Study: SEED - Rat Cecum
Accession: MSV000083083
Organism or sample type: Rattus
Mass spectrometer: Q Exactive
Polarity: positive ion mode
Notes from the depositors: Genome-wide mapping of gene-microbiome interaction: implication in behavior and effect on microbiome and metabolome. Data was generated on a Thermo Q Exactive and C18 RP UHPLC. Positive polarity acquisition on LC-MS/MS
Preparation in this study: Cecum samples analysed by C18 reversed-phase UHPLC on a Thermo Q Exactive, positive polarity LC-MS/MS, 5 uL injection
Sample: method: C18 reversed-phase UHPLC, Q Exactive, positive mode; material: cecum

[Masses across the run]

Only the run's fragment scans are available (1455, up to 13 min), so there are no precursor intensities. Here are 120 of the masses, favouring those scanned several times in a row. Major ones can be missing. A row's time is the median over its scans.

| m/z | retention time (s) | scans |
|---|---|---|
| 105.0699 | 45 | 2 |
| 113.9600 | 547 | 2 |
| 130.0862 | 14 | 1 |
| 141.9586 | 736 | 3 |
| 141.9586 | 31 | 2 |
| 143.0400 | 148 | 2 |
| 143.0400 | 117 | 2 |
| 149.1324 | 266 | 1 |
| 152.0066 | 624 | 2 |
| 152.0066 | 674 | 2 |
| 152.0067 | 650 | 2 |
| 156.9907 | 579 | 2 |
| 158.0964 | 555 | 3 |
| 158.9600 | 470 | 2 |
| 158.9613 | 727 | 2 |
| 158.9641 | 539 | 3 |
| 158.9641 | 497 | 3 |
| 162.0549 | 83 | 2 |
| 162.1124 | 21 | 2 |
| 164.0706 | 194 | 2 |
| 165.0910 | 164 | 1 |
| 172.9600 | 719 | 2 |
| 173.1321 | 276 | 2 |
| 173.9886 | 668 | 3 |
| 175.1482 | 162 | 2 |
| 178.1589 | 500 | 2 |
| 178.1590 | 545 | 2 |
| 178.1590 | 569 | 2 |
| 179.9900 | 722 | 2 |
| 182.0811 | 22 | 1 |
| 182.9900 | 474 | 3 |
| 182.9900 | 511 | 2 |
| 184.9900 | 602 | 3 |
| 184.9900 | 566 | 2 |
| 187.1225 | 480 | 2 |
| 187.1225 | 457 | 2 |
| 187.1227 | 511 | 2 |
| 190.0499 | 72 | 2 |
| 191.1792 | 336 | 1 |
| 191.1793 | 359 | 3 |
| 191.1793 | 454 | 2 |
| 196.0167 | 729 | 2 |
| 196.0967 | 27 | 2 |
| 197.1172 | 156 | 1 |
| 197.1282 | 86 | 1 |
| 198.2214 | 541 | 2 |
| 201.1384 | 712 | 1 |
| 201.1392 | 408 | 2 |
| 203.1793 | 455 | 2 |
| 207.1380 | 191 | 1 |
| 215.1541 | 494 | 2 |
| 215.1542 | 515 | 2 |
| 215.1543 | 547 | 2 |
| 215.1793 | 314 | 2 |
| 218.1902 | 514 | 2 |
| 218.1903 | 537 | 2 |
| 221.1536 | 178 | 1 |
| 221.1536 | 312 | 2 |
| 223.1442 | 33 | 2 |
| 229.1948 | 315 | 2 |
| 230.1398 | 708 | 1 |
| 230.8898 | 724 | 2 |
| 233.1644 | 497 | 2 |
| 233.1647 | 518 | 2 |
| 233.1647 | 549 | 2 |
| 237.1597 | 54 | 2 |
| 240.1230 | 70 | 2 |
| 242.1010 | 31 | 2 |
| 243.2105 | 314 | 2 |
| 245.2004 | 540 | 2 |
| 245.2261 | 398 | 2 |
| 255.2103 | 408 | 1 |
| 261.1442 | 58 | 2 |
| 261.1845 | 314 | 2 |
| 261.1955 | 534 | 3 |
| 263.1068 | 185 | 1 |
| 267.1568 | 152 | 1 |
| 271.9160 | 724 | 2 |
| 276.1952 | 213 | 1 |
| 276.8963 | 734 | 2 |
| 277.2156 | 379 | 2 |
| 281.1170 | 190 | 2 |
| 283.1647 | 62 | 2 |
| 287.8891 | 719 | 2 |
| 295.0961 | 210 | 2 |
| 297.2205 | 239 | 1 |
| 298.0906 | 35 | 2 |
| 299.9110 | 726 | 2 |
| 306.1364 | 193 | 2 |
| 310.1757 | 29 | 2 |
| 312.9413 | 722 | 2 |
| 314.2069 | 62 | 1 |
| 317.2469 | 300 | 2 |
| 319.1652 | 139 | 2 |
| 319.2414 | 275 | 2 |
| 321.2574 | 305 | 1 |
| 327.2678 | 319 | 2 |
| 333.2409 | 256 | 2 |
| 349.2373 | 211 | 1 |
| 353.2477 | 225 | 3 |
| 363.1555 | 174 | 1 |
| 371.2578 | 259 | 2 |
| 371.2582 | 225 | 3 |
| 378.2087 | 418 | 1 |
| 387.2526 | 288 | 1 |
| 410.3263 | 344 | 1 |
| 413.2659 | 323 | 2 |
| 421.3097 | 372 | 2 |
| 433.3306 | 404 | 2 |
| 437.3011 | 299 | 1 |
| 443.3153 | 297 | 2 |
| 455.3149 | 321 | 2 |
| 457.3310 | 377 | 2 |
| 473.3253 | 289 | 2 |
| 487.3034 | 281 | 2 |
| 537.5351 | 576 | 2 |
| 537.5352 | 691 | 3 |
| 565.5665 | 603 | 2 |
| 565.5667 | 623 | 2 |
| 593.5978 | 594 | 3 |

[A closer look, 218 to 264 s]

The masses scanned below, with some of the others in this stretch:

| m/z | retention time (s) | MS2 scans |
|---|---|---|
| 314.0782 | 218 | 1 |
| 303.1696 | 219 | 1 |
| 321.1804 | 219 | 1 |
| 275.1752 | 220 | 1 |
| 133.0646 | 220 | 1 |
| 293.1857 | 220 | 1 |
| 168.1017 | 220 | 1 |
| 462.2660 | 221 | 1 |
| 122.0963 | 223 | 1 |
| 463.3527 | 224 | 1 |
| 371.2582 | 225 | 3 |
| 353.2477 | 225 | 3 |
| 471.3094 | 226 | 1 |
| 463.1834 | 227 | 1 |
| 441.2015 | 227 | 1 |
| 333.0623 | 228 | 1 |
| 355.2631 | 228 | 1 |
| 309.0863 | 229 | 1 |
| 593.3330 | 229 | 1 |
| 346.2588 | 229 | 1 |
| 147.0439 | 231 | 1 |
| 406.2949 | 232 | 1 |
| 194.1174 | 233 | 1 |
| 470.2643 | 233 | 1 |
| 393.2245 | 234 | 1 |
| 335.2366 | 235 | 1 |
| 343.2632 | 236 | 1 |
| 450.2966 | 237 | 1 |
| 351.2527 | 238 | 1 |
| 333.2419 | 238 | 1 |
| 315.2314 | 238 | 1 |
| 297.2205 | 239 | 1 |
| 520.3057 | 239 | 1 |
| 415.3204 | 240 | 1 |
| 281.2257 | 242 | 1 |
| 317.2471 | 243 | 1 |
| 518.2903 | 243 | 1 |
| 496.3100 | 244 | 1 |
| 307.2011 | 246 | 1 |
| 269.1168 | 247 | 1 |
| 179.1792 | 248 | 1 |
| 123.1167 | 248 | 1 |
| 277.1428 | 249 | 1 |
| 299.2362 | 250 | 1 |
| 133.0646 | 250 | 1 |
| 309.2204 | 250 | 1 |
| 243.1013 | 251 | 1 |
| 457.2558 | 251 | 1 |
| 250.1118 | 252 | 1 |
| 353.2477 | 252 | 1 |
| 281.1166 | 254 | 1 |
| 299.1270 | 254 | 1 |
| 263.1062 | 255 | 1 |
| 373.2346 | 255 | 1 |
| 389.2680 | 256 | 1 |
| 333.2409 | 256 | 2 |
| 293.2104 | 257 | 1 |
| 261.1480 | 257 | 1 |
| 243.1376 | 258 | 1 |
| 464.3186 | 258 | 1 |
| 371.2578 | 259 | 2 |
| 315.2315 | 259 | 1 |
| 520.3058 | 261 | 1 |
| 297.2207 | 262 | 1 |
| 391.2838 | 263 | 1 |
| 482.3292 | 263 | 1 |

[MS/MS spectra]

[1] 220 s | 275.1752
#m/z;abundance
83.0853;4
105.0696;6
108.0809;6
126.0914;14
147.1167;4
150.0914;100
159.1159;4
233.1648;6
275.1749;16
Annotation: C16H23N2O2+; most likely C16H22N2O2 as [M+H]+. No structure assigned.
Annotated peaks:
275.1749 C16H23N2O2+ (precursor)
233.1648 C14H21N2O+ (loss of C2H2O)
159.1159 C12H15+ (loss of C4H8N2O2)
150.0914 C9H12NO+ (loss of C7H11NO)
147.1167 C11H15+ (loss of C5H8N2O2)
126.0914 C7H12NO+ (loss of C9H11NO)
108.0809 C7H10N+ (loss of C9H13NO2)
105.0696 C8H9+ (loss of C8H14N2O2)
83.0853 C6H11+ (loss of C10H12N2O2)

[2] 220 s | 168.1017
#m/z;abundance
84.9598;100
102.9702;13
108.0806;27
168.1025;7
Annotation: Tentative composition C9H14NO2+. Some main peaks are unassigned, so the spectrum may be mixed.

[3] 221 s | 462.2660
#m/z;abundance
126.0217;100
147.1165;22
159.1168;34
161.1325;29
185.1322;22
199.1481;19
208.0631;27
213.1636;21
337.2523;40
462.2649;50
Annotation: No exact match. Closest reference: taurohyocholic acid, CC(CCC(=O)NCCS(=O)(=O)O)C1CCC2C3C(O)C(O)C4CC(O)CCC4(C)C3CCC12C ([M+H-2H2O]+ 480.2778), shifted by -18.0106 (-H2O). That gives C26H40NO4S+. The scaffold is a hypothesis.
Annotated peaks:
462.2649 C26H40NO4S+ (precursor)
337.2523 C24H33O+ (loss of C2H7NO3S)
213.1636 C16H21+
208.0631 C7H14NO4S+
199.1481 C15H19+
185.1322 C14H17+
161.1325 C12H17+
159.1168 C12H15+
147.1165 C11H15+
126.0217 C2H8NO3S+

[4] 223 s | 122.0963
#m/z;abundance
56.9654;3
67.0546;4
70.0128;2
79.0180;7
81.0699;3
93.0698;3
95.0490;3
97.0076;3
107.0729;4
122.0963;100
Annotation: Composition C8H12N+; not identified further.

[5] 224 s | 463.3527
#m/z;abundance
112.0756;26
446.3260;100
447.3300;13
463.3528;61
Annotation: Composition C27H47N2O4+; not identified further. A better scan would help confirm this.
Annotated peaks:
463.3528 C27H47N2O4+ (precursor)
446.3260 C27H44NO4+ (loss of NH3)
112.0756 C6H10NO+

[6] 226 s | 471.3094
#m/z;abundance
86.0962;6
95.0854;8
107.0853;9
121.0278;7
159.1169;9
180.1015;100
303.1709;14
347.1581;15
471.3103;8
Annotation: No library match. Formula: undetermined. Small ions: 159.1169 C12H15+, 107.0853 C8H11+, 95.0854 C7H11+, 86.0962 C5H12N+.

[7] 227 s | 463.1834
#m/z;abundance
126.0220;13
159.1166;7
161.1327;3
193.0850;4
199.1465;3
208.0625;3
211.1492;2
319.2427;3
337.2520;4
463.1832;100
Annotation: Tentatively Diferuloyl putrescine, COc1cc(C=CC(=O)NCCCCNC(=O)C=Cc2ccc(O)c(OC)c2)ccc1O (C24H28N2O6, [M+Na]+). Class: Cinnamic acids and derivatives. This ion alone may not settle the call.
Annotated peaks:
463.1832 C24H28N2NaO6+ (precursor)
208.0625 C13H8N2O+•
193.0850 C11H13O3+
161.1327 C12H17+
159.1166 C12H15+

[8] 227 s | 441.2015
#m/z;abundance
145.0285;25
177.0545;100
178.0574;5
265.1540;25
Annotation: Comes out with scan 7, and the two masses fit one molecule, C24H28N2O6, as [M+Na]+ there and [M+H]+ here. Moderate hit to Diferuloyl putrescine, COc1cc(C=CC(=O)NCCCCNC(=O)C=Cc2ccc(O)c(OC)c2)ccc1O; C24H28N2O6 as [M+H]+. The formula is firmer than the structure.
Annotated peaks:
265.1540 C14H21N2O3+ (loss of C10H8O3)
177.0545 C10H9O3+
145.0285 C9H5O2+

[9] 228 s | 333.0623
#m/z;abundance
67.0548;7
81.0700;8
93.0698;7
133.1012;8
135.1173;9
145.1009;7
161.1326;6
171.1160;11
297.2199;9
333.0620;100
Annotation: Composition C12H14N4NaO4S+; not identified further. Class: Benzene and substituted derivatives. This ion alone may not settle the call.
Annotated peaks:
333.0620 C12H14N4NaO4S+ (precursor)
133.1012 C10H13+ (loss of C2HN4NaO4S)
93.0698 C7H9+
81.0700 C6H9+
67.0548 C5H7+

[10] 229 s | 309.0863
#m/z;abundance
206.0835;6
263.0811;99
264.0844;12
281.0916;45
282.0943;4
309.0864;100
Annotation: [M+H]+ of C17H12N2O4, probably Flazin, O=C(O)c1cc2c([nH]c3ccccc32)c(-c2ccc(CO)o2)n1.
Annotated peaks:
309.0864 C17H13N2O4+ (precursor)
281.0916 C16H13N2O3+ (loss of CO)
263.0811 C16H11N2O2+ (loss of CH2O2)
Ranked candidates for C17H12N2O4 [M+H]+:
Flazin, O=C(O)c1cc2c([nH]c3ccccc32)c(-c2ccc(CO)o2)n1 (0.75)
something else (0.25)

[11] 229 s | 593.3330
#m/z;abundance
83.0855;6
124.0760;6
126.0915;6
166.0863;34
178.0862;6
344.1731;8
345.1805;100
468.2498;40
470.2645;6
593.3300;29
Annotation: Tentatively Urobilinogen, CCC1=C(C)C(Cc2[nH]c(Cc3[nH]c(CC4NC(=O)C(C)=C4CC)c(C)c3CCC(=O)O)c(CCC(=O)O)c2C)NC1=O (C33H44N4O6, [M+H]+). Class: Tetrapyrroles and derivatives.
Annotated peaks:
593.3300 C33H45N4O6+ (precursor)
470.2645 C26H36N3O5+ (loss of C7H9NO)
468.2498 C26H34N3O5+ (loss of C7H11NO)
345.1805 C19H25N2O4+
178.0862 C10H12NO2+
166.0863 C9H12NO2+
126.0915 C7H12NO+
124.0760 C7H10NO+
83.0855 C6H11+
Ranked candidates for C33H44N4O6 [M+H]+:
Urobilinogen, CCC1=C(C)C(Cc2[nH]c(Cc3[nH]c(CC4NC(=O)C(C)=C4CC)c(C)c3CCC(=O)O)c(CCC(=O)O)c2C)NC1=O (0.53)
something else (0.47)

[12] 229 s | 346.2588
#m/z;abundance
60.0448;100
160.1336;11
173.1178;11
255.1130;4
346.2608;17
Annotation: Tentative composition C18H36NO5+. A better scan would help confirm this.
Annotated peaks:
346.2608 C18H36NO5+ (precursor)
173.1178 C9H17O3+ (loss of C9H19NO2)
160.1336 C8H18NO2+ (loss of C10H18O3)
60.0448 C2H6NO+

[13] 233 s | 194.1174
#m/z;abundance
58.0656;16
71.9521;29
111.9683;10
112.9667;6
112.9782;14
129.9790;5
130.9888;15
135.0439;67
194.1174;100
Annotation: C11H16NO2+; most likely C11H16NO2 as [M]+. No structure assigned.
Annotated peaks:
194.1174 C11H16NO2+ (precursor)
135.0439 C8H7O2+ (loss of C3H9N)
58.0656 C3H8N+ (loss of C8H8O2)
Ranked candidates for C11H16NO2 [M]+:
(4-carboxyphenyl)methyl-trimethylazanium, C[N+](C)(C)Cc1ccc(C(=O)O)cc1 (0.48)
(3-carboxyphenyl)methyl-trimethylazanium, C[N+](C)(C)Cc1cccc(C(=O)O)c1 (0.03)
something else (0.49)

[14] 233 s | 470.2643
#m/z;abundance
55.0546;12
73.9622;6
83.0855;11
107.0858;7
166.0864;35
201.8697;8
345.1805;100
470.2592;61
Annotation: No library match. Ranked ion formulas (unconfirmed): C26H36N3O5+ 0.51. The first would be C26H35N3O5 as [M+H]+. Under C26H36N3O5+: fragment formulas: 345.1805 C19H25N2O4+, 166.0864 C9H12NO2+, 107.0858 C8H11+, 83.0855 C6H11+, 55.0546 C4H7+.

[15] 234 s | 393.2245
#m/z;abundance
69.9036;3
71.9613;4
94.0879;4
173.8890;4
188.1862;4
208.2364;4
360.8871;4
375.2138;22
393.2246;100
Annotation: C20H34NaO6+; most likely C20H34O6 as [M+Na]+. No structure assigned.

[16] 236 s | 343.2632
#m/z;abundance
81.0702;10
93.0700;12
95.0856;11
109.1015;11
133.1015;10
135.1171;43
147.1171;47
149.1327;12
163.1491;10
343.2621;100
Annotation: Composition C23H35O2+; not identified further. Class: Steroids and steroid derivatives.
Annotated peaks:
343.2621 C23H35O2+ (precursor)
163.1491 C12H19+ (loss of C11H16O2)
149.1327 C11H17+ (loss of C12H18O2)
147.1171 C11H15+ (loss of C12H20O2)
135.1171 C10H15+
133.1015 C10H13+
109.1015 C8H13+
95.0856 C7H11+
93.0700 C7H9+
81.0702 C6H9+
Ranked candidates:
CC12CCC(O)CC1CCC1C2CCC23CC4CC4C(=O)C2CCC13 as [M+H]+ (0.13)
CC(CCC(=O)O)C1CCC2C3CC=C4CC(O)CCC4C3CCC12C as [M+H-H2O]+ (0.10)
CC1CCC2(C)C(=CCC3C2CCC2(C)C3CCC23CCC(=O)O3)C1 as [M+H]+ (0.05)
something else (0.72)

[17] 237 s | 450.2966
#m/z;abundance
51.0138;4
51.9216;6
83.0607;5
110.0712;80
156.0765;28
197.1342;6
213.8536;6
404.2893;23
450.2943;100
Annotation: C24H40N3O5+; most likely C24H39N3O5 as [M+H]+. No structure assigned. Class: Carboxylic acids and derivatives.
Annotated peaks:
450.2943 C24H40N3O5+ (precursor)
404.2893 C23H38N3O3+ (loss of CH2O2)
156.0765 C6H10N3O2+
110.0712 C5H8N3+
83.0607 C4H7N2+

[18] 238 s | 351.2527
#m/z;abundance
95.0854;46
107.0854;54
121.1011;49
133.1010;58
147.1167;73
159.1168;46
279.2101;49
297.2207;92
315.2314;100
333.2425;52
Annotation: C21H35O4+; most likely C21H34O4 as [M+H]+. No structure assigned. Class: Steroids and steroid derivatives.
Annotated peaks:
333.2425 C21H33O3+ (loss of H2O)
315.2314 C21H31O2+ (loss of 2 H2O)
297.2207 C21H29O+ (loss of 3 H2O)
279.2101 C21H27+
159.1168 C12H15+ (loss of C9H20O4)
147.1167 C11H15+
133.1010 C10H13+
121.1011 C9H13+
107.0854 C8H11+
95.0854 C7H11+
Ranked candidates for C21H34O4 [M+H]+:
3alpha,20alpha,21-Trihydroxy-5beta-pregnane-11-one, CC12CC(=O)C3C(CCC4CC(O)CCC43C)C1CCC2C(O)CO (0.30)
Pregnanetriolone, CC(O)C1(O)CCC2C3CCC4CC(O)CCC4(C)C3C(=O)CC21C (0.07)
something else (0.63)

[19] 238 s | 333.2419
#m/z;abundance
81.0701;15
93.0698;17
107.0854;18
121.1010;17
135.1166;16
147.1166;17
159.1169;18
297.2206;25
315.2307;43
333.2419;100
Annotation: Comes out with scan 18, and together they fit one molecule, C21H34O4, as [M+H]+ there and [M+H-H2O]+ here. That would make the ion C21H33O3+.
Annotated peaks:
333.2419 C21H33O3+ (precursor)
315.2307 C21H31O2+ (loss of H2O)
297.2206 C21H29O+ (loss of 2 H2O)
159.1169 C12H15+ (loss of C9H18O3)
147.1166 C11H15+ (loss of C10H18O3)
135.1166 C10H15+ (loss of C11H18O3)
121.1010 C9H13+
107.0854 C8H11+
93.0698 C7H9+
81.0701 C6H9+

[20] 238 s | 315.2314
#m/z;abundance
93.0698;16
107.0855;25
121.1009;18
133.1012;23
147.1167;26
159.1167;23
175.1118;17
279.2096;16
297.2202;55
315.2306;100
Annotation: Elutes with scan 18, and together they fit one molecule, C21H34O4, as [M+H]+ there and [M+H-2H2O]+ here. The ion is then C21H31O2+.
Annotated peaks:
315.2306 C21H31O2+ (precursor)
297.2202 C21H29O+ (loss of H2O)
279.2096 C21H27+ (loss of 2 H2O)
175.1118 C12H15O+ (loss of C9H16O)
159.1167 C12H15+ (loss of C9H16O2)
147.1167 C11H15+ (loss of C10H16O2)
133.1012 C10H13+ (loss of C11H18O2)
121.1009 C9H13+ (loss of C12H18O2)
107.0855 C8H11+
93.0698 C7H9+

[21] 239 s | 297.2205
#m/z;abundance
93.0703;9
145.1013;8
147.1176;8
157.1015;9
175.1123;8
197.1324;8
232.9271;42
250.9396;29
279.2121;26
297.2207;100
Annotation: Tentative composition C21H29O+.

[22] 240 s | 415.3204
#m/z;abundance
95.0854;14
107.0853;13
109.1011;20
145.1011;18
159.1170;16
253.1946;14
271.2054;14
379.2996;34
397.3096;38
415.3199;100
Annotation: Composition C27H43O3+; not identified further. Class: Steroids and steroid derivatives.
Annotated peaks:
415.3199 C27H43O3+ (precursor)
397.3096 C27H41O2+ (loss of H2O)
379.2996 C27H39O+ (loss of 2 H2O)
271.2054 C19H27O+ (loss of C8H16O2)
253.1946 C19H25+ (loss of C8H18O3)
159.1170 C12H15+
145.1011 C11H13+
109.1011 C8H13+
107.0853 C8H11+
95.0854 C7H11+

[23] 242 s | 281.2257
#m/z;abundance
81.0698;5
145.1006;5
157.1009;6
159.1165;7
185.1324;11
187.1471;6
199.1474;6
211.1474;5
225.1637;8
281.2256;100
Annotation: Composition C21H29+; not identified further.
Annotated peaks:
281.2256 C21H29+ (precursor)
225.1637 C17H21+ (loss of C4H8)
211.1474 C16H19+ (loss of C5H10)
199.1474 C15H19+ (loss of C6H10)
187.1471 C14H19+ (loss of C7H10)
185.1324 C14H17+ (loss of C7H12)
159.1165 C12H15+ (loss of C9H14)
157.1009 C12H13+ (loss of C9H16)
145.1006 C11H13+ (loss of C10H16)
81.0698 C6H9+

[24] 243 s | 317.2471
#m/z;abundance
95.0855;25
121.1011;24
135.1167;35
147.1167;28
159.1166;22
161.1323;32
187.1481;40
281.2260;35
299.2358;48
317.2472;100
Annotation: C21H33O2+; most likely C21H32O2 as [M+H]+. No structure assigned.
Annotated peaks:
317.2472 C21H33O2+ (precursor)
299.2358 C21H31O+ (loss of H2O)
281.2260 C21H29+ (loss of 2 H2O)
187.1481 C14H19+ (loss of C7H14O2)
161.1323 C12H17+ (loss of C9H16O2)
159.1166 C12H15+ (loss of C9H18O2)
147.1167 C11H15+ (loss of C10H18O2)
135.1167 C10H15+ (loss of C11H18O2)
121.1011 C9H13+ (loss of C12H20O2)
95.0855 C7H11+
Ranked candidates:
CC(=O)C1=CCC2C3CCC4CC(O)CCC4(C)C3CCC12C as [M+H]+ (0.23)
CC(=O)C1(O)CCC2C3CCC4CC(O)CCC4(C)C3CCC21C as [M+H-H2O]+ (0.05)
3alpha,12alpha-Dihydroxy-5beta-pregnan-20-one, CC(=O)C1CCC2C3CCC4CC(O)CCC4(C)C3CC(O)C12C as [M+H-H2O]+ (0.03)
something else (0.69)

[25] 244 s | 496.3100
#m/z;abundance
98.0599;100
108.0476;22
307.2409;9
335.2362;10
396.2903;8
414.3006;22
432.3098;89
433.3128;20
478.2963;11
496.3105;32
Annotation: C27H46NO5S+; most likely C27H45NO5S as [M+H]+. No structure assigned.
Annotated peaks:
496.3105 C27H46NO5S+ (precursor)
432.3098 C26H42NO4+ (loss of CH4OS)
414.3006 C26H40NO3+
396.2903 C26H38NO2+
335.2362 C24H31O+
108.0476 C3H10NOS+
98.0599 C5H8NO+
Ranked candidates for C27H45NO5S [M+H]+:
CC(CCC(=O)NCCS(C)=O)C1CCC2C3C(O)CC4CC(O)CCC4(C)C3CC(=O)C12C (in silico) (0.14)
something else (0.86)

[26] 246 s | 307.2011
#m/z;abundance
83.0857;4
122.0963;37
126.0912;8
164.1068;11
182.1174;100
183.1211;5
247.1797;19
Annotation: Tentative composition C17H27N2O3+.
Annotated peaks:
247.1797 C15H23N2O+ (loss of C2H4O2)
182.1174 C10H16NO2+ (loss of C7H11NO)
164.1068 C10H14NO+ (loss of C7H13NO2)
126.0912 C7H12NO+ (loss of C10H15NO2)
122.0963 C8H12N+ (loss of C9H15NO3)
83.0857 C6H11+

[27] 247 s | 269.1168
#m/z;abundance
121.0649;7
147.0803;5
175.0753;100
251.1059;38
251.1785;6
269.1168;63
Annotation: Composition C17H17O3+; not identified further.
Annotated peaks:
269.1168 C17H17O3+ (precursor)
251.1059 C17H15O2+ (loss of H2O)
175.0753 C11H11O2+ (loss of C6H6O)
147.0803 C10H11O+ (loss of C7H6O2)
121.0649 C8H9O+ (loss of C9H8O2)

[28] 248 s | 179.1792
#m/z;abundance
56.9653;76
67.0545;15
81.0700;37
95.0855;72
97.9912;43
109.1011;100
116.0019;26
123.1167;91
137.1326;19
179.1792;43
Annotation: Composition C13H23+; not identified further.
Annotated peaks:
179.1792 C13H23+ (precursor)
137.1326 C10H17+ (loss of C3H6)
123.1167 C9H15+ (loss of C4H8)
109.1011 C8H13+ (loss of C5H10)
95.0855 C7H11+ (loss of C6H12)
81.0700 C6H9+ (loss of C7H14)
67.0545 C5H7+ (loss of C8H16)

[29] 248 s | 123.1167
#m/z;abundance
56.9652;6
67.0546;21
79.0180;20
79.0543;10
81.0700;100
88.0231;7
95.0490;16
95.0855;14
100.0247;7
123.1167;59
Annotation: Composition C9H15+; not identified further.
Annotated peaks:
123.1167 C9H15+ (precursor)
95.0855 C7H11+ (loss of C2H4)
81.0700 C6H9+ (loss of C3H6)
79.0543 C6H7+ (loss of C3H8)
67.0546 C5H7+ (loss of C4H8)

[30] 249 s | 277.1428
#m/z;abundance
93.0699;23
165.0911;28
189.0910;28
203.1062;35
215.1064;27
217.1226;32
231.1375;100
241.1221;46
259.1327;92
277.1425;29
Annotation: Composition C16H21O4+; not identified further.
Annotated peaks:
277.1425 C16H21O4+ (precursor)
259.1327 C16H19O3+ (loss of H2O)
241.1221 C16H17O2+ (loss of 2 H2O)
231.1375 C15H19O2+ (loss of CH2O2)
217.1226 C14H17O2+ (loss of C2H4O2)
215.1064 C14H15O2+ (loss of C2H6O2)
203.1062 C13H15O2+ (loss of C3H6O2)
189.0910 C12H13O2+ (loss of C4H8O2)
165.0911 C10H13O2+ (loss of C6H8O2)
93.0699 C7H9+ (loss of C9H12O4)
Ranked candidates:
CC1=C(C)C(=O)C(CCC2(C)CCC(=O)O2)=C(C)C1=O as [M+H]+ (0.11)
CC(=CCC1=C(C)C(=O)C(C)=C(C)C1=O)CCC(=O)O as [M+H]+ (0.07)
Tocopheronic acid, CC1=C(C)C(=O)C(CCC(C)(O)CCC(=O)O)=C(C)C1=O as [M+H-H2O]+ (0.06)
something else (0.76)

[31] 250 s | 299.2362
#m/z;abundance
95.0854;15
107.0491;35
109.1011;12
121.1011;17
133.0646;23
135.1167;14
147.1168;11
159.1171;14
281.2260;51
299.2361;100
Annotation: Composition C21H31O+; not identified further. Class: Steroids and steroid derivatives.
Annotated peaks:
299.2361 C21H31O+ (precursor)
281.2260 C21H29+ (loss of H2O)
159.1171 C12H15+ (loss of C9H16O)
147.1168 C11H15+ (loss of C10H16O)
135.1167 C10H15+ (loss of C11H16O)
133.0646 C9H9O+ (loss of C12H22)
121.1011 C9H13+ (loss of C12H18O)
109.1011 C8H13+ (loss of C13H18O)
107.0491 C7H7O+ (loss of C14H24)
95.0854 C7H11+

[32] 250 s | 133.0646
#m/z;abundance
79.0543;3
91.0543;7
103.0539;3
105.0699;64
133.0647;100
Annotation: Composition C9H9O+; not identified further.
Annotated peaks:
133.0647 C9H9O+ (precursor)
105.0699 C8H9+ (loss of CO)
103.0539 C8H7+ (loss of CH2O)
91.0543 C7H7+ (loss of C2H2O)
79.0543 C6H7+ (loss of C3H2O)

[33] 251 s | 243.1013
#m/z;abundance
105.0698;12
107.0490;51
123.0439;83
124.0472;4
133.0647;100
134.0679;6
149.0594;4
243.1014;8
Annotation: C15H14O3, seen as [M+H]+. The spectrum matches Equol, Oc1ccc(C2COc3cc(O)ccc3C2)cc1 (MSI level 2). (Isoflavonoids).
Annotated peaks:
243.1014 C15H15O3+ (precursor)
149.0594 C9H9O2+ (piece *C1COc2cc(O)ccc2C1)
133.0647 C9H9O+ (loss of C6H6O2)
123.0439 C7H7O2+ (loss of C8H8O)
107.0490 C7H7O+ hydroxybenzyl
105.0698 C8H9+ (loss of C7H6O3)

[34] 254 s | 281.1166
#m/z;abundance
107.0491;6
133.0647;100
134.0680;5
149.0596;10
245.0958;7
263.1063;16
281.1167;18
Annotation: Composition C18H17O3+; not identified further.
Annotated peaks:
281.1167 C18H17O3+ (precursor)
263.1063 C18H15O2+ (loss of H2O)
245.0958 C18H13O+ (loss of 2 H2O)
149.0596 C9H9O2+ (loss of C9H8O)
133.0647 C9H9O+ (loss of C9H8O2)
107.0491 C7H7O+ (loss of C11H10O2)

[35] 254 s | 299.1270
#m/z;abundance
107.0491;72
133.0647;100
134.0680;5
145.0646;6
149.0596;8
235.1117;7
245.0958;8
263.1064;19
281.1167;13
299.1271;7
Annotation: Enterolactone, C18H18O4, [M+H]+, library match (level 2). SMILES O=C1OCC(Cc2cccc(O)c2)C1Cc1cccc(O)c1. Compound class: Furanoid lignans.
Annotated peaks:
299.1271 C18H19O4+ (precursor)
281.1167 C18H17O3+ (loss of H2O)
263.1064 C18H15O2+ (loss of 2 H2O)
245.0958 C18H13O+ (loss of 3 H2O)
235.1117 C17H15O+ (loss of CH2O2 + H2O)
149.0596 C9H9O2+ (loss of C9H10O2)
145.0646 C10H9O+ (loss of C8H10O3)
133.0647 C9H9O+ (loss of C9H10O3)
107.0491 C7H7O+ (piece *Cc1cccc(O)c1)

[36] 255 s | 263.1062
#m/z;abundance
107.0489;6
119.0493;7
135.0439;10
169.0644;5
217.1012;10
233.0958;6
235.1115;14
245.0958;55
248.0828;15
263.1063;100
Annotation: Appears at about the same time as scan 35, and together they fit one molecule, C18H18O4, as [M+H]+ there and [M+H-2H2O]+ here. That would make the ion C18H15O2+.
Annotated peaks:
263.1063 C18H15O2+ (precursor)
248.0828 C17H12O2+•
245.0958 C18H13O+ (loss of H2O)
235.1115 C17H15O+ (loss of CO)
233.0958 C17H13O+ (loss of CH2O)
217.1012 C17H13+ (loss of CH2O2)
169.0644 C12H9O+ (loss of C6H6O)
135.0439 C8H7O2+ (loss of C10H8)
119.0493 C8H7O+ (loss of C10H8O)
107.0489 C7H7O+ (loss of C11H8O)

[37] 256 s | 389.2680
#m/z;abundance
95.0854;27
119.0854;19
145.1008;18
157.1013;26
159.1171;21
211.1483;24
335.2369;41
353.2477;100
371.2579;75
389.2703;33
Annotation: Level 2: 3alpha,6beta,7beta,12alpha-Tetrahydroxy-5beta-cholan-24-oic Acid | C24H40O6 | [M+H-2H2O]+ | CC(CCC(=O)O)C1CCC2C3C(O)C(O)C4CC(O)CCC4(C)C3CC(O)C12C Alternative with the same formula: 2b-Hydroxycholate (CC(CCC(=O)O)C1CCC2C3C(O)CC4CC(O)C(O)CC4(C)C3CC(O)C12C).
Annotated peaks:
389.2703 C24H37O4+ (precursor)
371.2579 C24H35O3+ (loss of H2O)
353.2477 C24H33O2+ (loss of 2 H2O)
335.2369 C24H31O+ (loss of 3 H2O)
211.1483 C16H19+ (loss of C8H18O4)
159.1171 C12H15+
157.1013 C12H13+
145.1008 C11H13+
119.0854 C9H11+
95.0854 C7H11+

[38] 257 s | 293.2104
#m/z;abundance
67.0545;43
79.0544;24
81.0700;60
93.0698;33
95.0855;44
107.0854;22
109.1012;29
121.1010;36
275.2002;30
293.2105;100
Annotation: Composition C18H29O3+; not identified further. Class: Fatty Acyls.
Annotated peaks:
293.2105 C18H29O3+ (precursor)
275.2002 C18H27O2+ (loss of H2O)
121.1010 C9H13+ (loss of C9H16O3)
109.1012 C8H13+ (loss of C10H16O3)
107.0854 C8H11+ (loss of C10H18O3)
95.0855 C7H11+ (loss of C11H18O3)
93.0698 C7H9+
81.0700 C6H9+
79.0544 C6H7+
67.0545 C5H7+

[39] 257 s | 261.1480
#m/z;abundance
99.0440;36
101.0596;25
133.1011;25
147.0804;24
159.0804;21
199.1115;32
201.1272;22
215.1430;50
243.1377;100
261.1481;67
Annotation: C16H21O3+; most likely C16H20O3 as [M+H]+. No structure assigned.
Annotated peaks:
261.1481 C16H21O3+ (precursor)
243.1377 C16H19O2+ (loss of H2O)
215.1430 C15H19O+ (loss of CH2O2)
201.1272 C14H17O+ (loss of C2H4O2)
199.1115 C14H15O+ (loss of C2H6O2)
159.0804 C11H11O+ (loss of C5H10O2)
147.0804 C10H11O+ (loss of C6H10O2)
133.1011 C10H13+ (loss of C6H8O3)
101.0596 C5H9O2+ (loss of C11H12O)
99.0440 C5H7O2+ (loss of C11H14O)
Ranked candidates:
CC(O)C=CC1C=CC(=O)C1=CCCCCCC(=O)O as [M+H-H2O]+ (0.07)
CC=CCC1C=CC(=O)C1=CCC1CCCC(=O)O1 as [M+H]+ (0.05)
something else (0.88)

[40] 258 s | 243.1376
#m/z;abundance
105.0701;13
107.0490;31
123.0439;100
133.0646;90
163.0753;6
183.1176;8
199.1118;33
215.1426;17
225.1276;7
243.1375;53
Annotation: Comes out with scan 39, and together they fit one molecule, C16H20O3, as [M+H]+ there and [M+H-H2O]+ here. The ion is then C16H19O2+.
Annotated peaks:
243.1375 C16H19O2+ (precursor)
225.1276 C16H17O+ (loss of H2O)
215.1426 C15H19O+ (loss of CO)
199.1118 C14H15O+ (loss of C2H4O)
183.1176 C14H15+ (loss of C2H4O2)
163.0753 C10H11O2+ (loss of C6H8)
133.0646 C9H9O+ (loss of C7H10O)
123.0439 C7H7O2+ (loss of C9H12)
107.0490 C7H7O+ (loss of C9H12O)
105.0701 C8H9+ (loss of C8H10O2)

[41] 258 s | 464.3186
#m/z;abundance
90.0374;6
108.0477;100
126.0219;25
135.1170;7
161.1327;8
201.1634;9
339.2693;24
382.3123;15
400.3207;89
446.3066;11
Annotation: Tentative composition C27H46NO3S+.
Annotated peaks:
400.3207 C26H42NO2+ (loss of CH4OS)
382.3123 C23H44NOS+ (loss of C4H2O2)
339.2693 C24H35O+
201.1634 C15H21+
161.1327 C12H17+
135.1170 C10H15+
126.0219 C2H8NO3S+
108.0477 C3H10NOS+
90.0374 C3H8NS+
Ranked candidates for C27H47NO4S [M+H-H2O]+:
CC(CCC(=O)NCCS(C)=O)C1CCC2C3C(O)CC4CC(O)CCC4(C)C3CCC12C (0.17)
CC(CCC(=O)NCCS(C)=O)C1CCC2C3CC(O)C4CC(O)CCC4(C)C3CCC12C (in silico) (0.12)
something else (0.71)

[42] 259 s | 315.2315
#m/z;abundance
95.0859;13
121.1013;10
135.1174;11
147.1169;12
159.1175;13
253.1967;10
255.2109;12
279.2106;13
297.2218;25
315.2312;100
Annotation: Composition C21H31O2+; not identified further. Class: Steroids and steroid derivatives.
Annotated peaks:
315.2312 C21H31O2+ (precursor)
297.2218 C21H29O+ (loss of H2O)
279.2106 C21H27+ (loss of 2 H2O)
255.2109 C19H27+ (loss of C2H4O2)
159.1175 C12H15+ (loss of C9H16O2)
147.1169 C11H15+ (loss of C10H16O2)
135.1174 C10H15+ (loss of C11H16O2)
121.1013 C9H13+ (loss of C12H18O2)
95.0859 C7H11+
Ranked candidates for C21H30O2 [M+H]+:
CC(=O)C1CCC2=C3CC=C4CC(O)CCC4(C)C3CCC21C (0.24)
something else (0.76)

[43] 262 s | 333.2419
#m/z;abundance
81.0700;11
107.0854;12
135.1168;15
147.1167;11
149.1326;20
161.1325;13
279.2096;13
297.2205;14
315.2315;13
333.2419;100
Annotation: C21H33O3+; most likely C21H32O3 as [M+H]+. No structure assigned.
Annotated peaks:
333.2419 C21H33O3+ (precursor)
315.2315 C21H31O2+ (loss of H2O)
297.2205 C21H29O+ (loss of 2 H2O)
279.2096 C21H27+ (loss of 3 H2O)
161.1325 C12H17+ (loss of C9H16O3)
149.1326 C11H17+ (loss of C10H16O3)
147.1167 C11H15+ (loss of C10H18O3)
135.1168 C10H15+ (loss of C11H18O3)
107.0854 C8H11+
81.0700 C6H9+
Ranked candidates for C21H32O3 [M+H]+:
CC12CCC3C(CCC4CC(O)CCC43C)C1CC=C2C(=O)CO (in silico) (0.10)
Alfaxalone, CC(=O)C1CCC2C3CCC4CC(O)CCC4(C)C3C(=O)CC12C (0.07)
CC(=O)C1=CC(O)C2C3CCC4CC(O)CCC4(C)C3CCC12C (0.06)
CC(=O)C1CC2C3CCC4CC(O)CCC4(C)C3CCC2(C)C1=O (0.04)
CC(=O)C12OC1CC1C3CCC4CC(O)CCC4(C)C3CCC12C (0.03)
something else (0.70)

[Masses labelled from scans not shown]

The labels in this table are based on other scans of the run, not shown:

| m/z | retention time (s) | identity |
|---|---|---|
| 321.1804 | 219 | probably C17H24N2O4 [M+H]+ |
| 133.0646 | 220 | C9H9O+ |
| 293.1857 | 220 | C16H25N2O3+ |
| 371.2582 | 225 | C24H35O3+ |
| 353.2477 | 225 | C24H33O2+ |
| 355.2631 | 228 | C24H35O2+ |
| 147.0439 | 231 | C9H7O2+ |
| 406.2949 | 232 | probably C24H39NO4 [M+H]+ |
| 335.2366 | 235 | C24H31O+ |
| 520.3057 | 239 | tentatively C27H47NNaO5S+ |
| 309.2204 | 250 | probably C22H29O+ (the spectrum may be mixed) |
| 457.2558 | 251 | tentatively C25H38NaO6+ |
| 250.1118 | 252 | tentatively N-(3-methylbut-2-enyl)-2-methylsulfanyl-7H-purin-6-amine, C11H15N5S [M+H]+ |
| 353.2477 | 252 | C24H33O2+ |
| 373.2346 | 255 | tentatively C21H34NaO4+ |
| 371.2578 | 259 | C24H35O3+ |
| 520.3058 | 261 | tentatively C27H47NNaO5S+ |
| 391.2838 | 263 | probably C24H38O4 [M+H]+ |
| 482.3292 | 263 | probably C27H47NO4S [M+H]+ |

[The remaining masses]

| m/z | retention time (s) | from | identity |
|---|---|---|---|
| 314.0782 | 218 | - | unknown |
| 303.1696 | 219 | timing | probably [M+H-H2O]+ of the molecule that gives 321.1804 (C17H24N2O4) |
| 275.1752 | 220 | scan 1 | probably C16H22N2O2 [M+H]+ |
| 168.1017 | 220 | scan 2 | tentatively C9H14NO2+ (the spectrum may be mixed) |
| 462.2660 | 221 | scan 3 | C26H40NO4S+ |
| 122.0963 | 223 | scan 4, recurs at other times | probably C8H12N+ (perhaps background, or a peak's tail) |
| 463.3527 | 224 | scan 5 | probably C27H47N2O4+ |
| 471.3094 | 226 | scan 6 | unknown |
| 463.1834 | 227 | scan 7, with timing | probably [M+Na]+ of the molecule that gives 441.2015 (tentatively Diferuloyl putrescine or an isomer) |
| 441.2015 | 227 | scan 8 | tentatively Diferuloyl putrescine or an isomer, C24H28N2O6 [M+H]+ |
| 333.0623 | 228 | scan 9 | probably C12H14N4NaO4S+ |
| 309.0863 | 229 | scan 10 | likely Flazin, C17H12N2O4 [M+H]+ |
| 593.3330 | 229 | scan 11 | tentatively Urobilinogen, C33H44N4O6 [M+H]+ |
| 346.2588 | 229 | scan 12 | tentatively C18H36NO5+ |
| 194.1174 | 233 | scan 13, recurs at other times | probably C11H16NO2 [M]+ (perhaps background, or a peak's tail) |
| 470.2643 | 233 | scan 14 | unknown |
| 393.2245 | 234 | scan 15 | probably C20H34O6 [M+Na]+ |
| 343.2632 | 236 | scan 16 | C23H35O2+ |
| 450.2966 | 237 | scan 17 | probably C24H39N3O5 [M+H]+ |
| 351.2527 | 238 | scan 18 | probably C21H34O4 [M+H]+ |
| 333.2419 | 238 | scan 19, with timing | probably [M+H-H2O]+ of the molecule that gives 351.2527 (C21H34O4) |
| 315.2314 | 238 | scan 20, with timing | probably [M+H-2H2O]+ of the molecule that gives 351.2527 (C21H34O4) |
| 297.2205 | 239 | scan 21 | tentatively C21H29O+ |
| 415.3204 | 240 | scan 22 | C27H43O3+ |
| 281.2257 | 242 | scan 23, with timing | probably [M+H-2H2O]+ of the molecule that gives 317.2471 (C21H32O2) |
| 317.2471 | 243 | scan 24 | probably C21H32O2 [M+H]+ |
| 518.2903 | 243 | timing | probably [M+Na]+ of the molecule that gives 496.3100 (C27H45NO5S) |
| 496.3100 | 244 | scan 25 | probably C27H45NO5S [M+H]+ |
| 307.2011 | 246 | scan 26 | tentatively C17H27N2O3+ |
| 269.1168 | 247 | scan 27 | C17H17O3+ |
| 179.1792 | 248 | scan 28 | C13H23+ |
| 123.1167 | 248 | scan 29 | C9H15+ |
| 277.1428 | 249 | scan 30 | C16H21O4+ |
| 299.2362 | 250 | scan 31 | C21H31O+ |
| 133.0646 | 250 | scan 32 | C9H9O+ |
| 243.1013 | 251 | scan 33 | putatively Equol, C15H14O3 [M+H]+ |
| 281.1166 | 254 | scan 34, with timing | probably [M+H-H2O]+ of the molecule that gives 299.1270 (putatively Enterolactone) |
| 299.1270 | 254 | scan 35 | putatively Enterolactone, C18H18O4 [M+H]+ |
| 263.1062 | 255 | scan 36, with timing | probably [M+H-2H2O]+ of the molecule that gives 299.1270 (putatively Enterolactone) |
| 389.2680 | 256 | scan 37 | putatively 3alpha,6beta,7beta,12alpha-Tetrahydroxy-5beta-cholan-24-oic Acid or an isomer, C24H40O6 [M+H-2H2O]+ |
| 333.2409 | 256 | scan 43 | probably C21H32O3 [M+H]+ |
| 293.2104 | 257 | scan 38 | C18H29O3+ |
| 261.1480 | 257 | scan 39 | probably C16H20O3 [M+H]+ |
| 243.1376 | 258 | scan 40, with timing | probably [M+H-H2O]+ of the molecule that gives 261.1480 (C16H20O3) |
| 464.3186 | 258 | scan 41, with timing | probably [M+H-H2O]+ of the molecule that gives 482.3292 (C27H47NO4S) |
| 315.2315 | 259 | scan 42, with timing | probably [M+H-H2O]+ of the molecule that gives 333.2409 (C21H32O3) |
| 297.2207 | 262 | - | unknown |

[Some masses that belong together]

- At 219 s, 2 masses probably come from one molecule, C17H24N2O4: 321.1804 [M+H]+ and 303.1696 [M+H-H2O]+.
- At 227 s, 2 masses probably come from one molecule, tentatively Diferuloyl putrescine or an isomer (C24H28N2O6): 441.2015 [M+H]+ and 463.1834 [M+Na]+.
- At 238 s, 3 masses probably come from one molecule, C21H34O4: 351.2527 [M+H]+, 333.2419 [M+H-H2O]+ and 315.2314 [M+H-2H2O]+.
- At 243 s, 2 masses probably come from one molecule, C21H32O2: 317.2471 [M+H]+ and 281.2257 [M+H-2H2O]+.
- At 244 s, 2 masses probably come from one molecule, C27H45NO5S: 496.3100 [M+H]+ and 518.2903 [M+Na]+.
- At 254 s, 3 masses probably come from one molecule, putatively Enterolactone (C18H18O4): 299.1270 [M+H]+, 281.1166 [M+H-H2O]+ and 263.1062 [M+H-2H2O]+.
- At 256 s, 2 masses probably come from one molecule, C21H32O3: 333.2409 [M+H]+ and 315.2315 [M+H-H2O]+.
- At 257 s, 2 masses probably come from one molecule, C16H20O3: 261.1480 [M+H]+ and 243.1376 [M+H-H2O]+.
- At 263 s, 2 masses probably come from one molecule, C27H47NO4S: 482.3292 [M+H]+ and 464.3186 [M+H-H2O]+.